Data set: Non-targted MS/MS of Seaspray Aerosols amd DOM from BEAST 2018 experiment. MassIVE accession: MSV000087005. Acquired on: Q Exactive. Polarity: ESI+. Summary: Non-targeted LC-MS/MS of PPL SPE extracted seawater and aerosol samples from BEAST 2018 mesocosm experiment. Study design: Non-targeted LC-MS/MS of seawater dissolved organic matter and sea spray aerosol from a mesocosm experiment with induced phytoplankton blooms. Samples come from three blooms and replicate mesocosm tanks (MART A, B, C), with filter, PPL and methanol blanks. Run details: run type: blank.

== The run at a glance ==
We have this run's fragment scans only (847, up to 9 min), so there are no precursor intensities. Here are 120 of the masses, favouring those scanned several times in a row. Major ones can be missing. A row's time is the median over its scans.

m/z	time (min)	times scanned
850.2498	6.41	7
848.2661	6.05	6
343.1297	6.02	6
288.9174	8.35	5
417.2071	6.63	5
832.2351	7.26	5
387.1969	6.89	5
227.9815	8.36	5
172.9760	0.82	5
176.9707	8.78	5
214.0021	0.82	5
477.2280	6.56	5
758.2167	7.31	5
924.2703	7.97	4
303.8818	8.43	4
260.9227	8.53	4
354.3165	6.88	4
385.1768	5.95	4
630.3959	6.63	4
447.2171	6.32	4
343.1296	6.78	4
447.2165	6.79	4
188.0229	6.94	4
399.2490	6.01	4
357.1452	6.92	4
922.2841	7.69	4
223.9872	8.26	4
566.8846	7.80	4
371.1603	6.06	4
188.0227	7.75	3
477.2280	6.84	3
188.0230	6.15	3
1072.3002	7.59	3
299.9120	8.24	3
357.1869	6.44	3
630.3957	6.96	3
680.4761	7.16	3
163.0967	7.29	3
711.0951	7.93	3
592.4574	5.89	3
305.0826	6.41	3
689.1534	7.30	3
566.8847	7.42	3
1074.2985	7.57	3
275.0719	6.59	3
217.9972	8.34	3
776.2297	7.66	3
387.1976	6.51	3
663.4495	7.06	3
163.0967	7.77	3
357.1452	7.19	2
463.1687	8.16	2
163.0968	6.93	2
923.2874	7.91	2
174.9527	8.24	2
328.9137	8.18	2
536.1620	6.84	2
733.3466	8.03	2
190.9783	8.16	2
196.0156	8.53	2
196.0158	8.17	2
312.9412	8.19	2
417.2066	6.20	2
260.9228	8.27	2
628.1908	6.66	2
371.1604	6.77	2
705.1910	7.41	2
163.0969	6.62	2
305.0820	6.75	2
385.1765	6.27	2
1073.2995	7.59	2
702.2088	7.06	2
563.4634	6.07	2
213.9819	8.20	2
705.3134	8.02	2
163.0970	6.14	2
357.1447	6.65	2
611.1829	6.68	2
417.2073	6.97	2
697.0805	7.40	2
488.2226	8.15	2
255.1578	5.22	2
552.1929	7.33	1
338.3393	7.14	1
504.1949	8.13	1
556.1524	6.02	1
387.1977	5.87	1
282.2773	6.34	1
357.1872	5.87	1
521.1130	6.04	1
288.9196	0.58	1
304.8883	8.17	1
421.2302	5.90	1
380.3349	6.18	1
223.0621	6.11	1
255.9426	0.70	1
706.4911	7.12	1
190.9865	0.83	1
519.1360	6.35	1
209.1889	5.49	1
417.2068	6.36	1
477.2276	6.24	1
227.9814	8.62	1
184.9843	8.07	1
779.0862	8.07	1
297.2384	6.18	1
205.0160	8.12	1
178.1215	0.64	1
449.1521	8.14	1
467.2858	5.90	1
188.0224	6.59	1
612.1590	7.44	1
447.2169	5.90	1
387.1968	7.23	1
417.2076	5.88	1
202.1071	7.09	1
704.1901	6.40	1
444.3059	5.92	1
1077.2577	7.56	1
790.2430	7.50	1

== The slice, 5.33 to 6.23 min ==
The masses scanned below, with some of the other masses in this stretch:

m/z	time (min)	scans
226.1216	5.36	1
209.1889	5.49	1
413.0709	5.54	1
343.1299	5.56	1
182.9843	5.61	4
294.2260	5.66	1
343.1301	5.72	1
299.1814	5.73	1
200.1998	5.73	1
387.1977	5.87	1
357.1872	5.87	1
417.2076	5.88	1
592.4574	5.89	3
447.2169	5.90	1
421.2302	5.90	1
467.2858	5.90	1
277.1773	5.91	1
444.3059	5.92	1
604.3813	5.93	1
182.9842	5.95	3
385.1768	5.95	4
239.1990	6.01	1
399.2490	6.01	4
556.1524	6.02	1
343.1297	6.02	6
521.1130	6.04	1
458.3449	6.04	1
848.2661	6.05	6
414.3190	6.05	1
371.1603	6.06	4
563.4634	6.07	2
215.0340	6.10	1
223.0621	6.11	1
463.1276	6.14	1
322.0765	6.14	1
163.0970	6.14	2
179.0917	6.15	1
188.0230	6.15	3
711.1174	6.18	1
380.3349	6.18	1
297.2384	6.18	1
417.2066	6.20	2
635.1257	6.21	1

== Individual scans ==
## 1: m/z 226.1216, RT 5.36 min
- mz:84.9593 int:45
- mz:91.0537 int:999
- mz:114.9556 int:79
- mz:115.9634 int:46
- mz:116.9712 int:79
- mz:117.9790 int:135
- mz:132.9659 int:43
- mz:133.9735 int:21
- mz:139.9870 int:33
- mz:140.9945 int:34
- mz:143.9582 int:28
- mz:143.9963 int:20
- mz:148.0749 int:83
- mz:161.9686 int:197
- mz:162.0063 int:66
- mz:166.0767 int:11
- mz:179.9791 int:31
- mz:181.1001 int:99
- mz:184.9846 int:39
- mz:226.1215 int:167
Ion formula C15H16NO+; adduct and structure open. Estimated probability 0.93. Likely class: Benzene and substituted derivatives.
Fragment ions: m/z 91.0537 C7H7+ loss of C8H9NO; m/z 148.0749 C9H10NO+ loss of C6H6; m/z 181.1001 C14H13+ loss of CH3NO; m/z 226.1215 C15H16NO+ (precursor)

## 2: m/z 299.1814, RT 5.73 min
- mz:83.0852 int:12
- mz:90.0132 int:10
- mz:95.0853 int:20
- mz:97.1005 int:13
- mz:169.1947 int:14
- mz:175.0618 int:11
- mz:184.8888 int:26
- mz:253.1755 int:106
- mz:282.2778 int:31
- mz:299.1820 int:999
Ion C14H28NaO5+, likely [M+Na]+ of C14H28O5; structure open. This ion alone may not settle the call. Estimated probability 0.90.
Fragment ions: m/z 83.0852 C6H11+; m/z 95.0853 C7H11+; m/z 97.1005 C7H13+; m/z 169.1947 C12H25+ loss of C2H3NaO5; m/z 253.1755 C13H26NaO3+ loss of CH2O2; m/z 299.1820 C14H28NaO5+ (precursor)

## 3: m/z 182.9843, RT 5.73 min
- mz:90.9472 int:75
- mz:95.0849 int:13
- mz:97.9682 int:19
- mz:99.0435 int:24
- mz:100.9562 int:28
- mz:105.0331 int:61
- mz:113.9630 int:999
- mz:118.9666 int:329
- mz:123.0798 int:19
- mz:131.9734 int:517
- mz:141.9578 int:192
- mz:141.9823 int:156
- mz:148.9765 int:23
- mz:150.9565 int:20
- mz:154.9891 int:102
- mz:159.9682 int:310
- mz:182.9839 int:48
Likely inorganic or metal-containing ion. This scan alone may not settle the call. Estimated probability 0.78.

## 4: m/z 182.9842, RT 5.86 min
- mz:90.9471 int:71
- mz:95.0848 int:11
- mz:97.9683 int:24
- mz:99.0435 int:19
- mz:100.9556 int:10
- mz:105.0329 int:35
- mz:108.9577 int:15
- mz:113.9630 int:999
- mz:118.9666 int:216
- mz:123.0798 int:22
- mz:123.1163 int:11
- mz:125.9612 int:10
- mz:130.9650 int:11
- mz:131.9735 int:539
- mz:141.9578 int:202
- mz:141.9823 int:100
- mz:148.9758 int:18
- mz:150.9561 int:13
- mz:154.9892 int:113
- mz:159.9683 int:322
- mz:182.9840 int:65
Likely inorganic or metal-containing ion. Estimated probability 0.80.

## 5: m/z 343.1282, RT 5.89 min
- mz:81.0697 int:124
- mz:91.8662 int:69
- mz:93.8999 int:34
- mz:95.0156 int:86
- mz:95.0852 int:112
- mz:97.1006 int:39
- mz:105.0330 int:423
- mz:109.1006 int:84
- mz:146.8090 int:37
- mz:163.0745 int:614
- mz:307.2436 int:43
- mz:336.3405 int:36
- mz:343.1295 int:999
Ion formula probably C13H24N2NaO5S+. The call may need more than this one scan. Estimated probability 0.64.
Fragment ions: m/z 81.0697 C6H9+; m/z 95.0156 C2H7O2S+; m/z 95.0852 C7H11+; m/z 97.1006 C7H13+; m/z 105.0330 C7H5O+; m/z 109.1006 C8H13+; m/z 163.0745 C10H11O2+; m/z 343.1295 C13H24N2NaO5S+ (precursor)

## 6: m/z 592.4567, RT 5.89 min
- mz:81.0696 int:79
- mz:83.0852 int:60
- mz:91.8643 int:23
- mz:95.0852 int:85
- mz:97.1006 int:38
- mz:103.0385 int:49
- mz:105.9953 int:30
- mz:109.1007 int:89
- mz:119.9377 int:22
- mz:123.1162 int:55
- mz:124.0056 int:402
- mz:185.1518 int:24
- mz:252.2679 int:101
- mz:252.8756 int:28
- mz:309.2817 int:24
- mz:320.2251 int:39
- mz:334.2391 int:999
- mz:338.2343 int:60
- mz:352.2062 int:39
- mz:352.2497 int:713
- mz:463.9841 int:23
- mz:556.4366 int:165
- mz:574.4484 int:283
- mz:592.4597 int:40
Ion C32H66NO6S+, likely [M+H]+ of C32H65NO6S; structure open. Estimated probability 0.95. Likely class: Fatty Acyls.
Chance of each structure for C32H65NO6S [M+H]+: CC(C)CCCCCCCCCCCC(O)C(CS(=O)(=O)O)NC(=O)C(O)CCCCCCCCCCC(C)C (0.12); CCCCCCCCCCCCCCC(O)C(CS(=O)(=O)O)NC(=O)C(O)CCCCCCCCCCCCC (0.03); not listed (0.85)
Fragment ions: m/z 81.0696 C6H9+; m/z 83.0852 C6H11+; m/z 95.0852 C7H11+; m/z 103.0385 C4H7O3+; m/z 109.1007 C8H13+; m/z 123.1162 C9H15+; m/z 124.0056 C2H6NO3S+; m/z 252.2679 C17H34N+; m/z 334.2391 C17H36NO3S+; m/z 338.2343 C16H36NO4S+; m/z 352.2497 C17H38NO4S+; m/z 556.4366 C32H62NO4S+ loss of 2 H2O; m/z 574.4484 C32H64NO5S+ loss of H2O; m/z 592.4597 C32H66NO6S+ (precursor)

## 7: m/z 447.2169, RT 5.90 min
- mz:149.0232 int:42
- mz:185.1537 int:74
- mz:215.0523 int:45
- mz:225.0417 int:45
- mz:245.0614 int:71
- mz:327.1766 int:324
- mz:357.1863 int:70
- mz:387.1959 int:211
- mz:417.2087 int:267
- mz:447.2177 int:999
Ion formula probably C19H36NaO10+. This ion alone may not settle the call. Estimated probability 0.78.
Fragment ions: m/z 149.0232 C8H5O3+; m/z 215.0523 C7H12NaO6+; m/z 245.0614 C8H14NaO7+; m/z 357.1863 C16H30NaO7+ loss of C3H6O3; m/z 387.1959 C17H32NaO8+ loss of C2H4O2; m/z 417.2087 C18H34NaO9+ loss of CH2O; m/z 447.2177 C19H36NaO10+ (precursor)

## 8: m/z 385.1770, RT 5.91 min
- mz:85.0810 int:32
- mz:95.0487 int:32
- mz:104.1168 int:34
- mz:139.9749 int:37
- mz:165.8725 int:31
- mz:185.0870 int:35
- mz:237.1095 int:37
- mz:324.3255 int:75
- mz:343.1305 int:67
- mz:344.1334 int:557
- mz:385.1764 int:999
Mass differences fit C3H6 to 343.1305. No confident formula. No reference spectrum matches.

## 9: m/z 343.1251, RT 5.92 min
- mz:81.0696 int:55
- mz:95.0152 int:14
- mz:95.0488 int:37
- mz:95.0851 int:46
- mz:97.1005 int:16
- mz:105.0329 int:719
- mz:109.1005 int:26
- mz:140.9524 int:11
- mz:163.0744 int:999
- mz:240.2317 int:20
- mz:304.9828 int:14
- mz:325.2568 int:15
Candidate ion formulas, none certain: C18H19N2O5+ 0.08. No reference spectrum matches.

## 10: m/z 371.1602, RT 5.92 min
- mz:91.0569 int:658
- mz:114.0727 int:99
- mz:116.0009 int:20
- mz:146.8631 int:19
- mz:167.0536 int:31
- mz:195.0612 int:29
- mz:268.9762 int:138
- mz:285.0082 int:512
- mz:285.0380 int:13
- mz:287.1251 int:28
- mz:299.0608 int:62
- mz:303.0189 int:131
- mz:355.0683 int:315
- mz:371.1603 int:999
Likely siloxane background ion. Estimated probability 0.95.

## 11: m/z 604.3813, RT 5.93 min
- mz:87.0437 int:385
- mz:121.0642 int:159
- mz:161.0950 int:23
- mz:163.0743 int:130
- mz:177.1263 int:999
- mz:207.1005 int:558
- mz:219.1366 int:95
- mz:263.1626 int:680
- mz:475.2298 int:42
[M+NH4]+ of C34H50O8, probably Cc1cc(CCC(=O)OCCOCCOCCOC(=O)CCc2cc(C)c(O)c(C(C)(C)C)c2)cc(C(C)(C)C)c1O. Estimated probability 0.85. Likely class: Benzene and substituted derivatives.
Chance of each structure for C34H50O8 [M+NH4]+: Cc1cc(CCC(=O)OCCOCCOCCOC(=O)CCc2cc(C)c(O)c(C(C)(C)C)c2)cc(C(C)(C)C)c1O (0.85); not listed (0.15)
Fragment ions: m/z 87.0437 C4H7O2+; m/z 121.0642 C8H9O+; m/z 163.0743 C10H11O2+; m/z 177.1263 C12H17O+ (piece *Cc1cc(C)c(O)c(C(C)(C)C)c1); m/z 207.1005 C12H15O3+; m/z 219.1366 C14H19O2+ (piece *C(=O)CCc1cc(C)c(O)c(C(C)(C)C)c1); m/z 263.1626 C16H23O3+ (piece *CCOC(=O)CCc1cc(C)c(O)c(C(C)(C)C)c1); m/z 475.2298 C26H35O8+ loss of C8H19N

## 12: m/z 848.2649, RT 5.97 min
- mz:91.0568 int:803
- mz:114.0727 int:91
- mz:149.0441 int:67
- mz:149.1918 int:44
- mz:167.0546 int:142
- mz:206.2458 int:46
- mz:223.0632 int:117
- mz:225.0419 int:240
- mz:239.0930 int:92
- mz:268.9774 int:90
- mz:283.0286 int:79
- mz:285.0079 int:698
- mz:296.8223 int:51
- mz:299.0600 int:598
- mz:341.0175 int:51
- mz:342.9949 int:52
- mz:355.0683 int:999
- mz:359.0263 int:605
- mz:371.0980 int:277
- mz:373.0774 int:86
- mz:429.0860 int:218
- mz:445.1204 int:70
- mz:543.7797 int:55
Likely siloxane background ion. Estimated probability 0.95.

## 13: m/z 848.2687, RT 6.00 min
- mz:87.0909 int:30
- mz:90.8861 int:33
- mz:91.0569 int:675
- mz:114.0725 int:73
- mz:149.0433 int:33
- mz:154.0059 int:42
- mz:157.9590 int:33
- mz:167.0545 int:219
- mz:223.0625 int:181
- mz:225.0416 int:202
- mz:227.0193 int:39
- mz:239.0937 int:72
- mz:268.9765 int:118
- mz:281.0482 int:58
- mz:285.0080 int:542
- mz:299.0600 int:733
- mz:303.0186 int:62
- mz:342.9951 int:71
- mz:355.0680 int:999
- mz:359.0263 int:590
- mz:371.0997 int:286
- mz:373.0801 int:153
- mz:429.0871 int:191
Likely siloxane background ion. Estimated probability 0.95.

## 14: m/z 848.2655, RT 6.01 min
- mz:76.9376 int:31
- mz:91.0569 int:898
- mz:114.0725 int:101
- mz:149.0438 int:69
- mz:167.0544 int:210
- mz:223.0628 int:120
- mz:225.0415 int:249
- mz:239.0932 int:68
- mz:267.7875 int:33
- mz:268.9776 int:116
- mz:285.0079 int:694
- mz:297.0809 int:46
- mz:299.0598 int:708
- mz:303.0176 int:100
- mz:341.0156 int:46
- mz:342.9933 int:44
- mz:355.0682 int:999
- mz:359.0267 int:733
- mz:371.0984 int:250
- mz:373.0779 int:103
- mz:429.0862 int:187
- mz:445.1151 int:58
Likely siloxane background ion. Estimated probability 0.95.

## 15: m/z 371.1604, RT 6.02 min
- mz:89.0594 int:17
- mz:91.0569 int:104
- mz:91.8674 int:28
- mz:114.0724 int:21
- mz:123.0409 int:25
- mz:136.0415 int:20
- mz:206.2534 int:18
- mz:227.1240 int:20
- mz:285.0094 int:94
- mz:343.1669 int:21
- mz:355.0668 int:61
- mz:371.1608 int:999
Likely siloxane background ion. Estimated probability 0.95.

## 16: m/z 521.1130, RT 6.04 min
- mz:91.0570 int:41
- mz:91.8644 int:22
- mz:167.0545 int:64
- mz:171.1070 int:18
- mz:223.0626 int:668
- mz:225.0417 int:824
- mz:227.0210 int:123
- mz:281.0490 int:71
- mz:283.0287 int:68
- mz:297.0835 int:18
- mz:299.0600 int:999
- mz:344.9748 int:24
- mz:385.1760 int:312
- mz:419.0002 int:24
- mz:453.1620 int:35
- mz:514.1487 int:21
Likely siloxane background ion. Estimated probability 0.95.

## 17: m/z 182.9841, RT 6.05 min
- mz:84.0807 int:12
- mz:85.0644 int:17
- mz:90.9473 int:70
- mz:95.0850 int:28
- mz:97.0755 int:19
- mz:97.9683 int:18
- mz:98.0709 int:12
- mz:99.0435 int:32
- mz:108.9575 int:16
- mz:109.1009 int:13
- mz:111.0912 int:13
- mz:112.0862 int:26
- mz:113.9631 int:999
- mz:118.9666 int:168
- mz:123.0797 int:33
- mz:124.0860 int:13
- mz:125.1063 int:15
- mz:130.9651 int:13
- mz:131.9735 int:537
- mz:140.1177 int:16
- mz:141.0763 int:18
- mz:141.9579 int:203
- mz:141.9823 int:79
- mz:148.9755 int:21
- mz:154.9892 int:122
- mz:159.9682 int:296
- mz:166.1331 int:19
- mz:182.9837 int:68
Likely inorganic or metal-containing ion. This scan alone may not settle the call. Estimated probability 0.78.

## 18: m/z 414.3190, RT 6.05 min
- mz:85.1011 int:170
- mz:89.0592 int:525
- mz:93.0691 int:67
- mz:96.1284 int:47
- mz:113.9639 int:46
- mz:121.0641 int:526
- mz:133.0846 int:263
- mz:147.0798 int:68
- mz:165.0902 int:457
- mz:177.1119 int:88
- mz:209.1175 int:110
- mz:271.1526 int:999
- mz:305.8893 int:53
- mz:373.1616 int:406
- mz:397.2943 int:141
Ion formula C23H44NO5+; adduct and structure open. Estimated probability 1.00.
Fragment ions: m/z 85.1011 C6H13+; m/z 93.0691 C7H9+; m/z 121.0641 C8H9O+; m/z 147.0798 C10H11O+; m/z 165.0902 C10H13O2+; m/z 271.1526 C14H23O5+ loss of C9H21N; m/z 397.2943 C23H41O5+ loss of NH3

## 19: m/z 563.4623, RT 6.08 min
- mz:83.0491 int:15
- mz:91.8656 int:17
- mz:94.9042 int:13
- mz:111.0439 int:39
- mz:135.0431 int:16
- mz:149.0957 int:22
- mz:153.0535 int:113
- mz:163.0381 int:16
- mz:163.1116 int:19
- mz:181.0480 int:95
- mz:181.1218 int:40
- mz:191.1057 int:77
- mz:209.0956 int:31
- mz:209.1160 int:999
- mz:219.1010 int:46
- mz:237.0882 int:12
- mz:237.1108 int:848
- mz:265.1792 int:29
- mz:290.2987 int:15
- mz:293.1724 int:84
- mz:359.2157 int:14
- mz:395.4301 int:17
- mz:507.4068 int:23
Ion formula C35H63O5+; adduct and structure open. Estimated probability 0.98.
Fragment ions: m/z 153.0535 C8H9O3+; m/z 181.0480 C9H9O4+; m/z 181.1218 C11H17O2+; m/z 191.1057 C12H15O2+; m/z 209.1160 C12H17O3+; m/z 219.1010 C13H15O3+; m/z 237.1108 C13H17O4+; m/z 293.1724 C17H25O4+

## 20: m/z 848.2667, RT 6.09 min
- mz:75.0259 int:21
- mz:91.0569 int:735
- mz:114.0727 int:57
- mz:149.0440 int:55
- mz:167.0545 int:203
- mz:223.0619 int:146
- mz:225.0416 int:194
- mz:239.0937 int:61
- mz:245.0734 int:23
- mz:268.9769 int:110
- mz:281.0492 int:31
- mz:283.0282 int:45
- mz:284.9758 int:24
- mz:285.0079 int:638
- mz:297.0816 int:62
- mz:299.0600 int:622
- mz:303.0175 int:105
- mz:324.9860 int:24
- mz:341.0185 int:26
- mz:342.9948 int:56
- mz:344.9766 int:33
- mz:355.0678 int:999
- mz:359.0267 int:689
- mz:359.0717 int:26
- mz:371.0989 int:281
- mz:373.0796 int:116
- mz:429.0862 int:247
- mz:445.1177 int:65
Likely siloxane background ion. Estimated probability 0.95.

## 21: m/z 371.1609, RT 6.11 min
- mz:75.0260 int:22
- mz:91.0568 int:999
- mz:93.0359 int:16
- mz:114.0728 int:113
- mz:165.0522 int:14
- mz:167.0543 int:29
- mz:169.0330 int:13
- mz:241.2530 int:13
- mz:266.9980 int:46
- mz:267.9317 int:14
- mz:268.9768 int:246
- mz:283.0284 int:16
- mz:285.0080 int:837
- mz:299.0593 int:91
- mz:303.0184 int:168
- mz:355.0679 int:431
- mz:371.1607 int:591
Likely siloxane background ion. Estimated probability 0.95.

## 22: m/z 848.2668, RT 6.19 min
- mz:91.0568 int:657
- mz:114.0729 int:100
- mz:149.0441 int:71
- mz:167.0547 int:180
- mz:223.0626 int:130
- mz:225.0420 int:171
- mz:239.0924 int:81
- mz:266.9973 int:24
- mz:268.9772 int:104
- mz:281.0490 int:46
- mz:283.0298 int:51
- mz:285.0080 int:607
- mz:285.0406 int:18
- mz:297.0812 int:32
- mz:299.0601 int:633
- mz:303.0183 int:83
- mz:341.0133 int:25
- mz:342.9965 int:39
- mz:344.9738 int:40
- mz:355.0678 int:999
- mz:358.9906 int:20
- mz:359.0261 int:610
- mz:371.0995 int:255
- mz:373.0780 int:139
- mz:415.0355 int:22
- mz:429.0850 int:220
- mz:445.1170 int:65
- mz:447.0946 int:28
Likely siloxane background ion. Estimated probability 0.95.

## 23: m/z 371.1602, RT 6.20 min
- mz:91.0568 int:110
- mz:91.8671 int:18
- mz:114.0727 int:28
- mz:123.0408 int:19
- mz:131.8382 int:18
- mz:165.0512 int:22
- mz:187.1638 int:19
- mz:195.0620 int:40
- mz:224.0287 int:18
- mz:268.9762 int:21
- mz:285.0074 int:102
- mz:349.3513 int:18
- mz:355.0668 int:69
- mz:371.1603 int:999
Likely siloxane background ion. This scan alone may not settle the call. Estimated probability 0.92.

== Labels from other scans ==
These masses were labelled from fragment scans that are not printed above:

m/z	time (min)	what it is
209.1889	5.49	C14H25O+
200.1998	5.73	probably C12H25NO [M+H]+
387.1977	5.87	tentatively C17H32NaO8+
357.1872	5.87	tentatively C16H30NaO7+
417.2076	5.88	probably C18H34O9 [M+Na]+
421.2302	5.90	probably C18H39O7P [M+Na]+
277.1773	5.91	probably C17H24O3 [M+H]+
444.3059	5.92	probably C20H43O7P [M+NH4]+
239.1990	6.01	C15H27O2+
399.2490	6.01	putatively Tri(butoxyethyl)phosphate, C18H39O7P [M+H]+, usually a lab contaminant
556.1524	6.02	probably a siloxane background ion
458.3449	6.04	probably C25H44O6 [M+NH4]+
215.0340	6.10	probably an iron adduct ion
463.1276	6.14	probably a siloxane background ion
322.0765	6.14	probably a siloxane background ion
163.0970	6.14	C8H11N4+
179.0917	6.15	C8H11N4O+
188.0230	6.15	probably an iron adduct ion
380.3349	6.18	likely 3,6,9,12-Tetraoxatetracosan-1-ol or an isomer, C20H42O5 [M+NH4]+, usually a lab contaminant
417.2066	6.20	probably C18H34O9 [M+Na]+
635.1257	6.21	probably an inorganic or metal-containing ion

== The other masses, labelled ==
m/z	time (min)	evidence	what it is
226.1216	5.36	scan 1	C15H16NO+
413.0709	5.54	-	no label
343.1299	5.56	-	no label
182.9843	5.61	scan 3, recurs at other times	probably an inorganic or metal-containing ion (perhaps background, or a peak's tail)
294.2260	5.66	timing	probably [M+NH4]+ of the molecule that gives 299.1814 (C14H28O5)
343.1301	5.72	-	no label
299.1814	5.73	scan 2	probably C14H28O5 [M+Na]+
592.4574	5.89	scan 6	probably C32H65NO6S [M+H]+
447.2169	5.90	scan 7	tentatively C19H36NaO10+
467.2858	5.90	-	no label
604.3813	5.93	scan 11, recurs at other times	likely Cc1cc(CCC(=O)OCCOCCOCCOC(=O)CCc2cc(C)c(O)c(C(C)(C)C)c2)cc(C(C)(C)C)c1O, C34H50O8 [M+NH4]+, usually a lab contaminant (perhaps background, or a peak's tail)
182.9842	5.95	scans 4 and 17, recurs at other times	probably an inorganic or metal-containing ion (perhaps background, or a peak's tail)
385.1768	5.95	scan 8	no label
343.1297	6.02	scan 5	tentatively C13H24N2NaO5S+
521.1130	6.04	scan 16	probably a siloxane background ion
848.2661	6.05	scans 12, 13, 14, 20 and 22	probably a siloxane background ion
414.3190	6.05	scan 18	C23H44NO5+
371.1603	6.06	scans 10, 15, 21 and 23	probably a siloxane background ion
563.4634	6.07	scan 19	C35H63O5+
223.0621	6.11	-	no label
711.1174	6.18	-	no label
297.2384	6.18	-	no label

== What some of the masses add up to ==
- At 5.73 min, 2 masses probably come from one molecule, C14H28O5: 299.1814 [M+Na]+ and 294.2260 [M+NH4]+.